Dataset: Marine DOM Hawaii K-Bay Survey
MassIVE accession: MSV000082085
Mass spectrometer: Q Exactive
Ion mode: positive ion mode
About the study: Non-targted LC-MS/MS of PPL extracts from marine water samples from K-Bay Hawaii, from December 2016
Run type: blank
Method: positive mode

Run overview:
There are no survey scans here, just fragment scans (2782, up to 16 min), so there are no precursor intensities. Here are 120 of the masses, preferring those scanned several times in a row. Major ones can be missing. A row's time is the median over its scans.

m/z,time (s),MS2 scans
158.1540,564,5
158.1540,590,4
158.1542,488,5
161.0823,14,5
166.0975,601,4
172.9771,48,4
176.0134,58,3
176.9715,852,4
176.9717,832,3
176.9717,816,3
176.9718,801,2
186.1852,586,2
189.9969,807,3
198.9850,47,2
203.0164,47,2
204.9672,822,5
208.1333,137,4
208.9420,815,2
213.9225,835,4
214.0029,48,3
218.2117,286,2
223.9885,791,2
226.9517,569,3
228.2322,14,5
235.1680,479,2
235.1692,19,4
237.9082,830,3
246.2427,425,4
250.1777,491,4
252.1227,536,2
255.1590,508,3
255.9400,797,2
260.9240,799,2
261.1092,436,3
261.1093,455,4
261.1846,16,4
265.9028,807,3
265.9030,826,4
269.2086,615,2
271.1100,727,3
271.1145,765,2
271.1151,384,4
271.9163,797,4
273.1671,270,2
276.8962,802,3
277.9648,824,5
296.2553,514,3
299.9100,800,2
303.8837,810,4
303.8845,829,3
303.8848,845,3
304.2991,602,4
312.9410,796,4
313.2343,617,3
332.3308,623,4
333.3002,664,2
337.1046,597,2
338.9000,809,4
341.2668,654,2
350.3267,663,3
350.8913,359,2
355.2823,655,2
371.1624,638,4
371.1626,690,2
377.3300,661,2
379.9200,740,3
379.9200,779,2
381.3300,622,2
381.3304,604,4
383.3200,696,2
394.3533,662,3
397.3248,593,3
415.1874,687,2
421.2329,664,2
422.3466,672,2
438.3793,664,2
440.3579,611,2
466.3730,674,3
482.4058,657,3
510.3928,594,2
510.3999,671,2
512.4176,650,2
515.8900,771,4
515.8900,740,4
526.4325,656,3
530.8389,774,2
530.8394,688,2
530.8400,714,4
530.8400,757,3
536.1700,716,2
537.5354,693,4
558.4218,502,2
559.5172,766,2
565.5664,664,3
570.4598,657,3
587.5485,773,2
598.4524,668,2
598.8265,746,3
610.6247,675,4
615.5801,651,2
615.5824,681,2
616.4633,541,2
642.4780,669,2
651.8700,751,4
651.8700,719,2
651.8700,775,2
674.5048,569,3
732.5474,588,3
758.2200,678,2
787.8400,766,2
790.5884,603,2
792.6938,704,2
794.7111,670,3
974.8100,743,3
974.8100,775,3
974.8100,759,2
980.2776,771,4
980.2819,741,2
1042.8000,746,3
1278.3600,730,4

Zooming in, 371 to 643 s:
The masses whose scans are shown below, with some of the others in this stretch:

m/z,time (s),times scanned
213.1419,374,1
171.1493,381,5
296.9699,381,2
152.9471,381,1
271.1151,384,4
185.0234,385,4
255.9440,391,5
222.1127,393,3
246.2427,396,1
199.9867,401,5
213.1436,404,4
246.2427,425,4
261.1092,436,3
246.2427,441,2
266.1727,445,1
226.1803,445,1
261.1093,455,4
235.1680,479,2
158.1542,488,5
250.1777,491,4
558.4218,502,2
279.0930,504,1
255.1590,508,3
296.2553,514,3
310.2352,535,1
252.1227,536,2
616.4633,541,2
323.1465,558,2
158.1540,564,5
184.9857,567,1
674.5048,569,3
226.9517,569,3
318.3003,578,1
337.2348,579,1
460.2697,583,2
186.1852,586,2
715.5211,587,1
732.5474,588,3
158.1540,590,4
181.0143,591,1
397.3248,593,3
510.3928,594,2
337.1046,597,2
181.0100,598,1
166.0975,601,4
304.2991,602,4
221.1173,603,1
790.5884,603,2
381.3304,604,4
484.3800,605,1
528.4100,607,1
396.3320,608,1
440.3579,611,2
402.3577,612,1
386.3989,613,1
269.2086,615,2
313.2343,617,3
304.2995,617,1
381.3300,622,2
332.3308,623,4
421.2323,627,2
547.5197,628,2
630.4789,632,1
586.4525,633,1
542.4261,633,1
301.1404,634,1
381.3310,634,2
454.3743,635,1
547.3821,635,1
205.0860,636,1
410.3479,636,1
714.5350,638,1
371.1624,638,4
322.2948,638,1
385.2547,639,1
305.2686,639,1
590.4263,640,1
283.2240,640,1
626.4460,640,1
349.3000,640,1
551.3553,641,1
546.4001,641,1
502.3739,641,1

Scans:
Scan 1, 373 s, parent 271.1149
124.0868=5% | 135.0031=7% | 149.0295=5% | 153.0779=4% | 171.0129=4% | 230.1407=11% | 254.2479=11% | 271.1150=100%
Ion formula probably C11H20NaO6+. This ion alone may not settle the call.

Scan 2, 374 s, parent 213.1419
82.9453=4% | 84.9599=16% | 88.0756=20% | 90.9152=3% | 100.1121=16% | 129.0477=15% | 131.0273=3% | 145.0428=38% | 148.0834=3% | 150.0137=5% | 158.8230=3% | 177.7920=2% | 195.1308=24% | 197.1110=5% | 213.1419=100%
Losses from the precursor: H2O to 195.1308.

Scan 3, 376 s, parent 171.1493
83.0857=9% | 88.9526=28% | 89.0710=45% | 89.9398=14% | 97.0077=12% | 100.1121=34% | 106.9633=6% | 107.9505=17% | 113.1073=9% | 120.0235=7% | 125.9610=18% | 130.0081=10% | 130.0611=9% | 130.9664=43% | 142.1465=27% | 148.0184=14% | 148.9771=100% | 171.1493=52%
C9H19N2O+; most likely C9H18N2O as [M+H]+. No structure assigned. Much of the strong signal is not assigned to this ion.

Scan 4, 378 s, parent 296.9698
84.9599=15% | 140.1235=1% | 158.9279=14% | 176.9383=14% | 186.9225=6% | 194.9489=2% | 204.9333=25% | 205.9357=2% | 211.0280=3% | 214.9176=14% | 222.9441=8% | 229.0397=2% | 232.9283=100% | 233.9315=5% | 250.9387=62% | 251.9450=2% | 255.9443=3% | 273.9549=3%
Likely inorganic or metal-containing ion. (p = 0.80)

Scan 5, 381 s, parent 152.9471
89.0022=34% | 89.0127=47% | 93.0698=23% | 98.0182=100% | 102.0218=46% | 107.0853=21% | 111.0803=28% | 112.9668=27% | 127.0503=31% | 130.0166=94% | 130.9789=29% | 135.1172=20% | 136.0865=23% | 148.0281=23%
Unknown.

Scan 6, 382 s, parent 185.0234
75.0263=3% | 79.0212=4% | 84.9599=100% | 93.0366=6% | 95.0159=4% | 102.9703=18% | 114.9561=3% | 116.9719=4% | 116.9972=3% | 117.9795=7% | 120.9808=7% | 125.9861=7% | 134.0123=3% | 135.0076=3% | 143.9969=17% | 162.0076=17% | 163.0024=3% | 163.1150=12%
Probably not a sample metabolite as such: calcium adduct ion, CaC5H9N2O3+. (p = 0.93)

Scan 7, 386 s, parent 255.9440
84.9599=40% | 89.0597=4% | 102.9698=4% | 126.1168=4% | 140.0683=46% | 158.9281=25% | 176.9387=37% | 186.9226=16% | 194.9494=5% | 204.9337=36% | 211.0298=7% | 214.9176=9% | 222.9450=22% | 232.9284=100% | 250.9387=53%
Likely inorganic or metal-containing ion. (p = 0.80)

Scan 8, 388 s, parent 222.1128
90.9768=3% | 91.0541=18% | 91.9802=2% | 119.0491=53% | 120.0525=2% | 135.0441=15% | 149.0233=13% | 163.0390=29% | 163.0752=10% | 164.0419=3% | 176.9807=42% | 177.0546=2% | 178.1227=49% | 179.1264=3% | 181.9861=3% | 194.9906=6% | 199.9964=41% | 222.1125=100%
Ion formula probably C12H16NO3+. (p = 0.69).
Annotated peaks: 222.1125 C12H16NO3+ (precursor) | 178.1227 C11H16NO+ (loss of CO2) | 177.0546 C10H9O3+ (loss of C2H7N) | 163.0752 C10H11O2+ (loss of C2H5NO) | 163.0390 C9H7O3+ (loss of C3H9N) | 149.0233 C8H5O3+ (loss of C4H11N) | 135.0441 C8H7O2+ (loss of C4H9NO) | 119.0491 C8H7O+ | 91.0541 C7H7+

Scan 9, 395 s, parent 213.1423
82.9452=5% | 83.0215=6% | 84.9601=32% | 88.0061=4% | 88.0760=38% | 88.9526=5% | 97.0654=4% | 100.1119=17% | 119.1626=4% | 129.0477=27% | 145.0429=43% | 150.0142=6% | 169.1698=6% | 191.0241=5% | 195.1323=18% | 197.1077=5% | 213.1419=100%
Losses from the precursor: H2O to 195.1323.

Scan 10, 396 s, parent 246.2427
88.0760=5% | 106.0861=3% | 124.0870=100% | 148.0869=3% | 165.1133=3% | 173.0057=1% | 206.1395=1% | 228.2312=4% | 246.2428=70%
Composition C14H32NO2+; not identified further.

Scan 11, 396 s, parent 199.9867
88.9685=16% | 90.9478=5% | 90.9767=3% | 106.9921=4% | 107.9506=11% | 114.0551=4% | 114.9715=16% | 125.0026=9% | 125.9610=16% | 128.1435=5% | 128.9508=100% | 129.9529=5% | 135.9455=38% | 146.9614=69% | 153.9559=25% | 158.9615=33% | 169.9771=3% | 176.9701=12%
Likely inorganic or metal-containing ion. (p = 0.80)

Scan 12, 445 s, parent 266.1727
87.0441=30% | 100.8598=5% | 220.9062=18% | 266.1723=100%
C13H25NNaO3+; most likely C13H25NO3 as [M+Na]+. No structure assigned. (p = 0.92). Class: Fatty Acyls. This ion alone may not settle the call.
Annotated peaks: 266.1723 C13H25NNaO3+ (precursor) | 87.0441 C4H7O2+

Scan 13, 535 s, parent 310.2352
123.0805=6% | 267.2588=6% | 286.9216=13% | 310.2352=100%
Ion formula probably C16H33NNaO3+. This scan alone may not settle the call.

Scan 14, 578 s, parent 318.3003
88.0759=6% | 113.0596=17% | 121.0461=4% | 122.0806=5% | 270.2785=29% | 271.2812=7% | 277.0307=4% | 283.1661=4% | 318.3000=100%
Composition C18H40NO3+; not identified further. (p = 0.96). Class: Organonitrogen compounds.
Annotated peaks: 318.3000 C18H40NO3+ (precursor) | 270.2785 C17H36NO+ (loss of CH4O2) | 122.0806 C4H12NO3+ | 113.0596 C6H9O2+ | 88.0759 C4H10NO+
Ranked candidates for C18H40NO3 [M]+: CCCCCCCCCCCCCC[N+](O)(CCO)CCO (in silico): 15% | CCCCCCCCCCCCCC[N+](CO)(CO)CCO (in silico): 5% | not listed: 80%

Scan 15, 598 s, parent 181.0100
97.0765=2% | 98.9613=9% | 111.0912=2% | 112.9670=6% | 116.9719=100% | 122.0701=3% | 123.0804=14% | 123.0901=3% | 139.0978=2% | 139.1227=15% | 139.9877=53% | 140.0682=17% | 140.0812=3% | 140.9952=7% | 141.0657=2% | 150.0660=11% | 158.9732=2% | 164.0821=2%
Not annotated.

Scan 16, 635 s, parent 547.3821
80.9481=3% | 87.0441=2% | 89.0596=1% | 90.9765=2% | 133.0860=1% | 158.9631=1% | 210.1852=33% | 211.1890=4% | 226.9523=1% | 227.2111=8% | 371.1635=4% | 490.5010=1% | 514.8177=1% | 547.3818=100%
Composition C27H56NaO9+; not identified further. This ion alone may not settle the call.

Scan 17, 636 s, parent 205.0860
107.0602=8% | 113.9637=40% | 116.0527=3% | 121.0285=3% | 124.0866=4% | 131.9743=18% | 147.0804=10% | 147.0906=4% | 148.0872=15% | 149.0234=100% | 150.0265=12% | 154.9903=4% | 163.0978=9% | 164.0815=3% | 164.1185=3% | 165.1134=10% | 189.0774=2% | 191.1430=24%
Ion formula probably C12H13O3+. (p = 0.90).
Annotated peaks: 149.0234 C8H5O3+ (loss of C4H8) | 147.0804 C10H11O+ (loss of C2H2O2)

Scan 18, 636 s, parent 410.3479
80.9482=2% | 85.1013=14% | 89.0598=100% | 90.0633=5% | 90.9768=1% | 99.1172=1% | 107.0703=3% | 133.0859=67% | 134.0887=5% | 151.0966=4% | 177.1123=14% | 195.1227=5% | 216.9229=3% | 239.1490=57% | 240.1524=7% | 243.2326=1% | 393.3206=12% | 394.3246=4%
Tentatively 2-[2-[2-[2-(2-undecoxyethoxy)ethoxy]ethoxy]ethoxy]ethanol, CCCCCCCCCCCOCCOCCOCCOCCOCCO or a related isomer (C21H44O6, [M+NH4]+). (p = 0.66).
Annotated peaks: 393.3206 C21H45O6+ (loss of NH3) | 239.1490 C10H23O6+ | 195.1227 C8H19O5+ | 85.1013 C6H13+

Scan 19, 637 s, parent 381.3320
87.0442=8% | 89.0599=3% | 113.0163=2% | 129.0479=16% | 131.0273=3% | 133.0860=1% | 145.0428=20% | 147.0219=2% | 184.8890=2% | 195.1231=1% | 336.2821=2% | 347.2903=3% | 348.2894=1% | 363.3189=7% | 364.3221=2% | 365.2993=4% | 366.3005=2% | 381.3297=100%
Unassigned.

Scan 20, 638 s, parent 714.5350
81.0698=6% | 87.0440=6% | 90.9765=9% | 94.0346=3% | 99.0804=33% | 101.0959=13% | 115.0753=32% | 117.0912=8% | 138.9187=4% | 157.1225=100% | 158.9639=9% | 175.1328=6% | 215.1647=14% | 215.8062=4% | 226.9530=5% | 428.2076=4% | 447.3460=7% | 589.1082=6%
Ion formula probably C36H76NO12+. (p = 0.69).
Annotated peaks: 215.1647 C12H23O3+ | 175.1328 C9H19O3+ | 157.1225 C9H17O2+ | 117.0912 C6H13O2+ | 115.0753 C6H11O2+ | 101.0959 C6H13O+ | 99.0804 C6H11O+ | 87.0440 C4H7O2+ | 81.0698 C6H9+
Ranked candidates for C36H72O12 [M+NH4]+: C=CCOCC(C)OCC(C)OCC(C)OCC(C)OCC(C)OCC(C)OCC(C)OCC(C)OCC(C)OCC(C)OCC(C)O (in silico): 17% | not listed: 83%

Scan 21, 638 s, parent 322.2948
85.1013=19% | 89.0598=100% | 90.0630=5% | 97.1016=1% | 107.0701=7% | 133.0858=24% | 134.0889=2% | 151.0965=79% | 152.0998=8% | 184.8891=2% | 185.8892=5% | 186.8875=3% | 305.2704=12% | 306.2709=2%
Tentatively 2-[2-(2-undecoxyethoxy)ethoxy]ethanol, CCCCCCCCCCCOCCOCCOCCO or a related isomer (C17H36O4, [M+NH4]+). (p = 0.69). Class: Organooxygen compounds.
Annotated peaks: 151.0965 C6H15O4+ | 107.0701 C4H11O3+ | 85.1013 C6H13+

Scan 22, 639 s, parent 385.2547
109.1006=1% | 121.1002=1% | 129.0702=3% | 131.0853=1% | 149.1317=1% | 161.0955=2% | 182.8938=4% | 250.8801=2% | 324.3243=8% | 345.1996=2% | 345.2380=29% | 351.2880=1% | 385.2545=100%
Unassigned.

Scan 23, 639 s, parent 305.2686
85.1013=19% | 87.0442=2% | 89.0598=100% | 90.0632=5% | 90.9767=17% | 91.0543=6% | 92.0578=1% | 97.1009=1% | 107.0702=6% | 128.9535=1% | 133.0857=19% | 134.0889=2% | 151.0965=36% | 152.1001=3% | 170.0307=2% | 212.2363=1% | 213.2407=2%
Elutes with scan 21, and the two masses fit one molecule, C17H36O4, as [M+NH4]+ there and [M+H]+ here. Tentatively 2-[2-(2-undecoxyethoxy)ethoxy]ethanol, CCCCCCCCCCCOCCOCCOCCO or a related isomer (C17H36O4, [M+H]+). (p = 0.63). Class: Organooxygen compounds.
Annotated peaks: 151.0965 C6H15O4+ | 107.0702 C4H11O3+ | 91.0543 C7H7+ | 85.1013 C6H13+

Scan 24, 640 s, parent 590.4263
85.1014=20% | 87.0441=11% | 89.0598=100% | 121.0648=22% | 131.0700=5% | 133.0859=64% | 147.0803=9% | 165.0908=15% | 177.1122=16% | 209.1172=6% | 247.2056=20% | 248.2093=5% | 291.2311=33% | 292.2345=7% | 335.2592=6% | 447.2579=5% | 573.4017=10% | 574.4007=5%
Tentatively CCCCCCCCCc1ccc(OCCOCCOCCOCCOCCOCCOCCOCCO)cc1 or a related isomer (C31H56O9, [M+NH4]+). (p = 0.52). Class: Phenol ethers.
Annotated peaks: 573.4017 C31H57O9+ (loss of NH3) | 447.2579 C22H39O9+ | 291.2311 C19H31O2+ | 247.2056 C17H27O+ | 209.1172 C12H17O3+ | 165.0908 C10H13O2+ | 147.0803 C10H11O+ | 131.0700 C6H11O3+ | 121.0648 C8H9O+ | 87.0441 C4H7O2+ | 85.1014 C6H13+
Ranked candidates for C31H56O9 [M+NH4]+: CCCCCCCCCc1ccc(OCCOCCOCCOCCOCCOCCOCCOCCO)cc1: 30% | CCCCCCC(C)(C)c1ccc(OCCOCCOCCOCCOCCOCCOCCOCCO)cc1: 20% | not listed: 50%

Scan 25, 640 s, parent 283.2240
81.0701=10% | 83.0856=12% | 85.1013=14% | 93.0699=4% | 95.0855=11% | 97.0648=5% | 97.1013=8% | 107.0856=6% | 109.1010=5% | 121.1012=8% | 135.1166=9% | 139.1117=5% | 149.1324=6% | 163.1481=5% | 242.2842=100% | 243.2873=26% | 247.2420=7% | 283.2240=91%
Ion formula probably C15H32NaO3+. This ion alone may not settle the call.

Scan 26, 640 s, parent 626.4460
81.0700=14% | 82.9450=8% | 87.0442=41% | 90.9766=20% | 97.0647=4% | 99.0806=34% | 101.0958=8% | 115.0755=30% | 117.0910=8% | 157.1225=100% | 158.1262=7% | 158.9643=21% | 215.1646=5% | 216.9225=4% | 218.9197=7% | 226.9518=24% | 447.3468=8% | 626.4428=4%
C31H64NO11+; most likely C31H60O11 as [M+NH4]+. No structure assigned. (p = 0.87).
Annotated peaks: 626.4428 C31H64NO11+ (precursor) | 447.3468 C28H47O4+ | 215.1646 C12H23O3+ | 157.1225 C9H17O2+ | 117.0910 C6H13O2+ | 115.0755 C6H11O2+ | 101.0958 C6H13O+ | 99.0806 C6H11O+ | 97.0647 C6H9O+ | 87.0442 C4H7O2+ | 81.0700 C6H9+

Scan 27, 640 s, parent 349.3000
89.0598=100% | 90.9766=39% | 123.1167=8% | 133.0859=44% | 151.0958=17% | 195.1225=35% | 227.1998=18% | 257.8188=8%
No annotation.

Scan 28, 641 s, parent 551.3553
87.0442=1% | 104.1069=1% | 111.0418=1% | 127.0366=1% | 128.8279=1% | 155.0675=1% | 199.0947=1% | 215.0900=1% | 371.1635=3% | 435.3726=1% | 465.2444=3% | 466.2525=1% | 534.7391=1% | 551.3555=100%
C29H52NaO8+; most likely C29H52O8 as [M+Na]+. No structure assigned. This scan alone may not settle the call. (p = 0.89).
Annotated peaks: 551.3555 C29H52NaO8+ (precursor) | 466.2525 C23H39NaO8+• | 465.2444 C23H38NaO8+ (loss of C6H14) | 215.0900 C8H16NaO5+ | 199.0947 C8H16NaO4+ | 155.0675 C6H12NaO3+ | 127.0366 C4H8NaO3+ | 111.0418 C4H8NaO2+ | 87.0442 C4H7O2+
Ranked candidates for C29H52O8 [M+Na]+: CCCCCCC(C)(C)c1ccc(OCCOCCOCCOCCOCCOCCOCCO)cc1: 39% | CCC(C)(C)CC(C)(C)c1ccc(OCCOCCOCCOCCOCCOCCOCCO)cc1 (in silico): 3% | not listed: 58%

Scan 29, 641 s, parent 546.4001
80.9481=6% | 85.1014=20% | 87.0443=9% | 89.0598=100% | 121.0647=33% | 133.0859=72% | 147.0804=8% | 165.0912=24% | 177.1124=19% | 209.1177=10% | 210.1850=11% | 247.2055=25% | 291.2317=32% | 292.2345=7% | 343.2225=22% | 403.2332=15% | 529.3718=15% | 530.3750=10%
Comes out with scan 28, and the two masses fit one molecule, C29H52O8, as [M+Na]+ there and [M+NH4]+ here. Tentatively CCCCCCCCCc1ccc(OCCOCCOCCOCCOCCOCCOCCO)cc1 or a related isomer (C29H52O8, [M+NH4]+). (p = 0.52). Class: Benzene and substituted derivatives.
Annotated peaks: 529.3718 C29H53O8+ (loss of NH3) | 403.2332 C20H35O8+ | 291.2317 C19H31O2+ | 247.2055 C17H27O+ | 210.1850 C13H24NO+ | 209.1177 C12H17O3+ | 165.0912 C10H13O2+ | 147.0804 C10H11O+ | 121.0647 C8H9O+ | 87.0443 C4H7O2+ | 85.1014 C6H13+
Ranked candidates for C29H52O8 [M+NH4]+: CCCCCCCCCc1ccc(OCCOCCOCCOCCOCCOCCOCCO)cc1: 22% | CCCCCCC(C)(C)c1ccc(OCCOCCOCCOCCOCCOCCOCCO)cc1: 18% | not listed: 60%

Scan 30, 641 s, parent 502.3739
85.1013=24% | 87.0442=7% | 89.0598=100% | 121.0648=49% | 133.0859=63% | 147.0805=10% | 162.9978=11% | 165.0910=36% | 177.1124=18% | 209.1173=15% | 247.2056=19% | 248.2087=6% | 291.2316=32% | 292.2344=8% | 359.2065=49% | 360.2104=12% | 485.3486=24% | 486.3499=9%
C27H52NO7+; most likely C27H48O7 as [M+NH4]+. No structure assigned. (p = 0.99). Class: Benzene and substituted derivatives.
Annotated peaks: 485.3486 C27H49O7+ (loss of NH3) | 359.2065 C18H31O7+ | 247.2056 C17H27O+ | 209.1173 C12H17O3+ | 165.0910 C10H13O2+ | 147.0805 C10H11O+ | 121.0648 C8H9O+ | 87.0442 C4H7O2+ | 85.1013 C6H13+
Ranked candidates for C27H48O7 [M+NH4]+: CCCCCCC(C)(C)c1ccc(OCCOCCOCCOCCOCCOCCO)cc1: 21% | CCCCCCCCCc1ccc(OCCOCCOCCOCCOCCOCCO)cc1: 14% | not listed: 65%

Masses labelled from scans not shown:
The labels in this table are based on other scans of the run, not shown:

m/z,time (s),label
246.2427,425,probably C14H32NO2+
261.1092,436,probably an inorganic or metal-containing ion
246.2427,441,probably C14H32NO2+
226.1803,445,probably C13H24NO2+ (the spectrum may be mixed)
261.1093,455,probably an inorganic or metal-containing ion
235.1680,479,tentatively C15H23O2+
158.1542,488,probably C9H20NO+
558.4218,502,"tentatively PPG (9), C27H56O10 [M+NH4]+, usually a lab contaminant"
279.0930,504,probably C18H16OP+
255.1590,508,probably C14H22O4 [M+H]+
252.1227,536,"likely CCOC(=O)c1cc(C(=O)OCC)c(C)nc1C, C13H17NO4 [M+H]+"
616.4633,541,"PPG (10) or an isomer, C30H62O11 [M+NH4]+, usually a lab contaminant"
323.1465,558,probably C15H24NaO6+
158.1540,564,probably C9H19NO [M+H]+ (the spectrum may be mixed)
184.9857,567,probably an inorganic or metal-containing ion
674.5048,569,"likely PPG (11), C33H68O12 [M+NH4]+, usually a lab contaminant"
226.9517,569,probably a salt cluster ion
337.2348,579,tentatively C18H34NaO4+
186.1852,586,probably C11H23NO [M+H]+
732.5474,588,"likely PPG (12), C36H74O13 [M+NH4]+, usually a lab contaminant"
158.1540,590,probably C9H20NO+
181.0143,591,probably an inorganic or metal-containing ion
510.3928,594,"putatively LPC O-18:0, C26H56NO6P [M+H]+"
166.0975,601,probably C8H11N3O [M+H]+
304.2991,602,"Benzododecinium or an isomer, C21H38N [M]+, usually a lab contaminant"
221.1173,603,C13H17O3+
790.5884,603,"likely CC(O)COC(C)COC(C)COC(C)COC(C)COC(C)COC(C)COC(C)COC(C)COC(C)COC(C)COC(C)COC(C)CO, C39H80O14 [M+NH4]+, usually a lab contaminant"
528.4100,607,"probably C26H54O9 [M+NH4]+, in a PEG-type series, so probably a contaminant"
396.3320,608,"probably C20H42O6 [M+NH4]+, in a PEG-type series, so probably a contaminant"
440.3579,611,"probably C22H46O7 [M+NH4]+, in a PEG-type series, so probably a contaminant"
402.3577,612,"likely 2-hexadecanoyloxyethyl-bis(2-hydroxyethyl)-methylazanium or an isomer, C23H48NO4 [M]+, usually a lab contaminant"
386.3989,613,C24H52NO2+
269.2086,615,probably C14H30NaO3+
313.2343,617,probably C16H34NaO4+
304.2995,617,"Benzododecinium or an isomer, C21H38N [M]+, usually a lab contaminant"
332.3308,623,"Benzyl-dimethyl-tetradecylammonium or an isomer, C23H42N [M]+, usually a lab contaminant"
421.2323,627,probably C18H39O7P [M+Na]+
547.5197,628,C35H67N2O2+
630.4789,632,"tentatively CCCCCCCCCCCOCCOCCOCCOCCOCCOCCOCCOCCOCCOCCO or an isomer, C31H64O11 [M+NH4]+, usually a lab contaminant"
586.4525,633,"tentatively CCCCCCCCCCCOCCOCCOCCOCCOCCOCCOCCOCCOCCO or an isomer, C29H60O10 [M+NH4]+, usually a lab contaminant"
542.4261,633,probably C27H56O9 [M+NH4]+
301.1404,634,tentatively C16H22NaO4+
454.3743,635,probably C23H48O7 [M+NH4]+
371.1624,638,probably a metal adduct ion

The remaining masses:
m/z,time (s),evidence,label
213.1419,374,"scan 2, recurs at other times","unlabelled (perhaps background, or a peak's tail)"
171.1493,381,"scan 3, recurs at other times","probably C9H18N2O [M+H]+ (the spectrum may be mixed) (perhaps background, or a peak's tail)"
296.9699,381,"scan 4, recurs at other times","probably an inorganic or metal-containing ion (perhaps background, or a peak's tail)"
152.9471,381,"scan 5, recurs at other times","unlabelled (perhaps background, or a peak's tail)"
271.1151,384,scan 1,tentatively C11H20NaO6+
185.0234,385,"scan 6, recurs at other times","probably a calcium adduct ion (perhaps background, or a peak's tail)"
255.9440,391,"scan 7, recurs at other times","probably an inorganic or metal-containing ion (perhaps background, or a peak's tail)"
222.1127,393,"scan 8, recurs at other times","tentatively C12H16NO3+ (perhaps background, or a peak's tail)"
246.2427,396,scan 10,probably C14H32NO2+
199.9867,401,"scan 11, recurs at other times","probably an inorganic or metal-containing ion (perhaps background, or a peak's tail)"
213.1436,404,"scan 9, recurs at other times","unlabelled (perhaps background, or a peak's tail)"
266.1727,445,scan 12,probably C13H25NO3 [M+Na]+
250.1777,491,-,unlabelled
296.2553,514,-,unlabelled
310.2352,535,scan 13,tentatively C16H33NNaO3+
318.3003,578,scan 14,C18H40NO3+
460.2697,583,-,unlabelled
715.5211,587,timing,"probably [M+H]+ of the molecule that gives 732.5474 (likely PPG (12)), usually a lab contaminant"
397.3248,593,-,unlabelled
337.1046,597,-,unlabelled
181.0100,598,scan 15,unlabelled
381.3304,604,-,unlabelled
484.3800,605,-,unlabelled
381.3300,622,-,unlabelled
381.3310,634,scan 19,unlabelled
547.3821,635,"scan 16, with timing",probably [M+Na]+ of the molecule that gives 542.4261 (C27H56O9)
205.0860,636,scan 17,tentatively C12H13O3+
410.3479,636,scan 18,"tentatively 2-[2-[2-[2-(2-undecoxyethoxy)ethoxy]ethoxy]ethoxy]ethanol or an isomer, C21H44O6 [M+NH4]+, usually a lab contaminant"
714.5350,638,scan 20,tentatively C36H76NO12+
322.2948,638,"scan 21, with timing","probably [M+NH4]+ of the molecule that gives 305.2686 (tentatively 2-[2-(2-undecoxyethoxy)ethoxy]ethanol or an isomer), usually a lab contaminant"
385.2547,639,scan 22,unlabelled
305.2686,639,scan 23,"tentatively 2-[2-(2-undecoxyethoxy)ethoxy]ethanol or an isomer, C17H36O4 [M+H]+, usually a lab contaminant"
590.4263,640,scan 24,"tentatively CCCCCCCCCc1ccc(OCCOCCOCCOCCOCCOCCOCCOCCO)cc1 or an isomer, C31H56O9 [M+NH4]+, usually a lab contaminant"
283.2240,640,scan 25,tentatively C15H32NaO3+
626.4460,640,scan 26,probably C31H60O11 [M+NH4]+
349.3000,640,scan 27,unlabelled
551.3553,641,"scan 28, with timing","probably [M+Na]+ of the molecule that gives 546.4001 (tentatively CCCCCCCCCc1ccc(OCCOCCOCCOCCOCCOCCOCCO)cc1 or an isomer), usually a lab contaminant"
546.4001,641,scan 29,"tentatively CCCCCCCCCc1ccc(OCCOCCOCCOCCOCCOCCOCCO)cc1 or an isomer, C29H52O8 [M+NH4]+, usually a lab contaminant"
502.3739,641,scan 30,"probably C27H48O7 [M+NH4]+, in a PEG-type series, so probably a contaminant"

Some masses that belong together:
- At 588 s, 2 masses probably come from one molecule, likely PPG (12) (C36H74O13), usually a lab contaminant: 732.5474 [M+NH4]+ and 715.5211 [M+H]+.
- At 633 s, 2 masses probably come from one molecule, C27H56O9: 542.4261 [M+NH4]+ and 547.3821 [M+Na]+.
- At 639 s, 2 masses probably come from one molecule, tentatively 2-[2-(2-undecoxyethoxy)ethoxy]ethanol or an isomer (C17H36O4), usually a lab contaminant: 305.2686 [M+H]+ and 322.2948 [M+NH4]+.
- At 641 s, 2 masses probably come from one molecule, tentatively CCCCCCCCCc1ccc(OCCOCCOCCOCCOCCOCCOCCO)cc1 or an isomer (C29H52O8), usually a lab contaminant: 546.4001 [M+NH4]+ and 551.3553 [M+Na]+.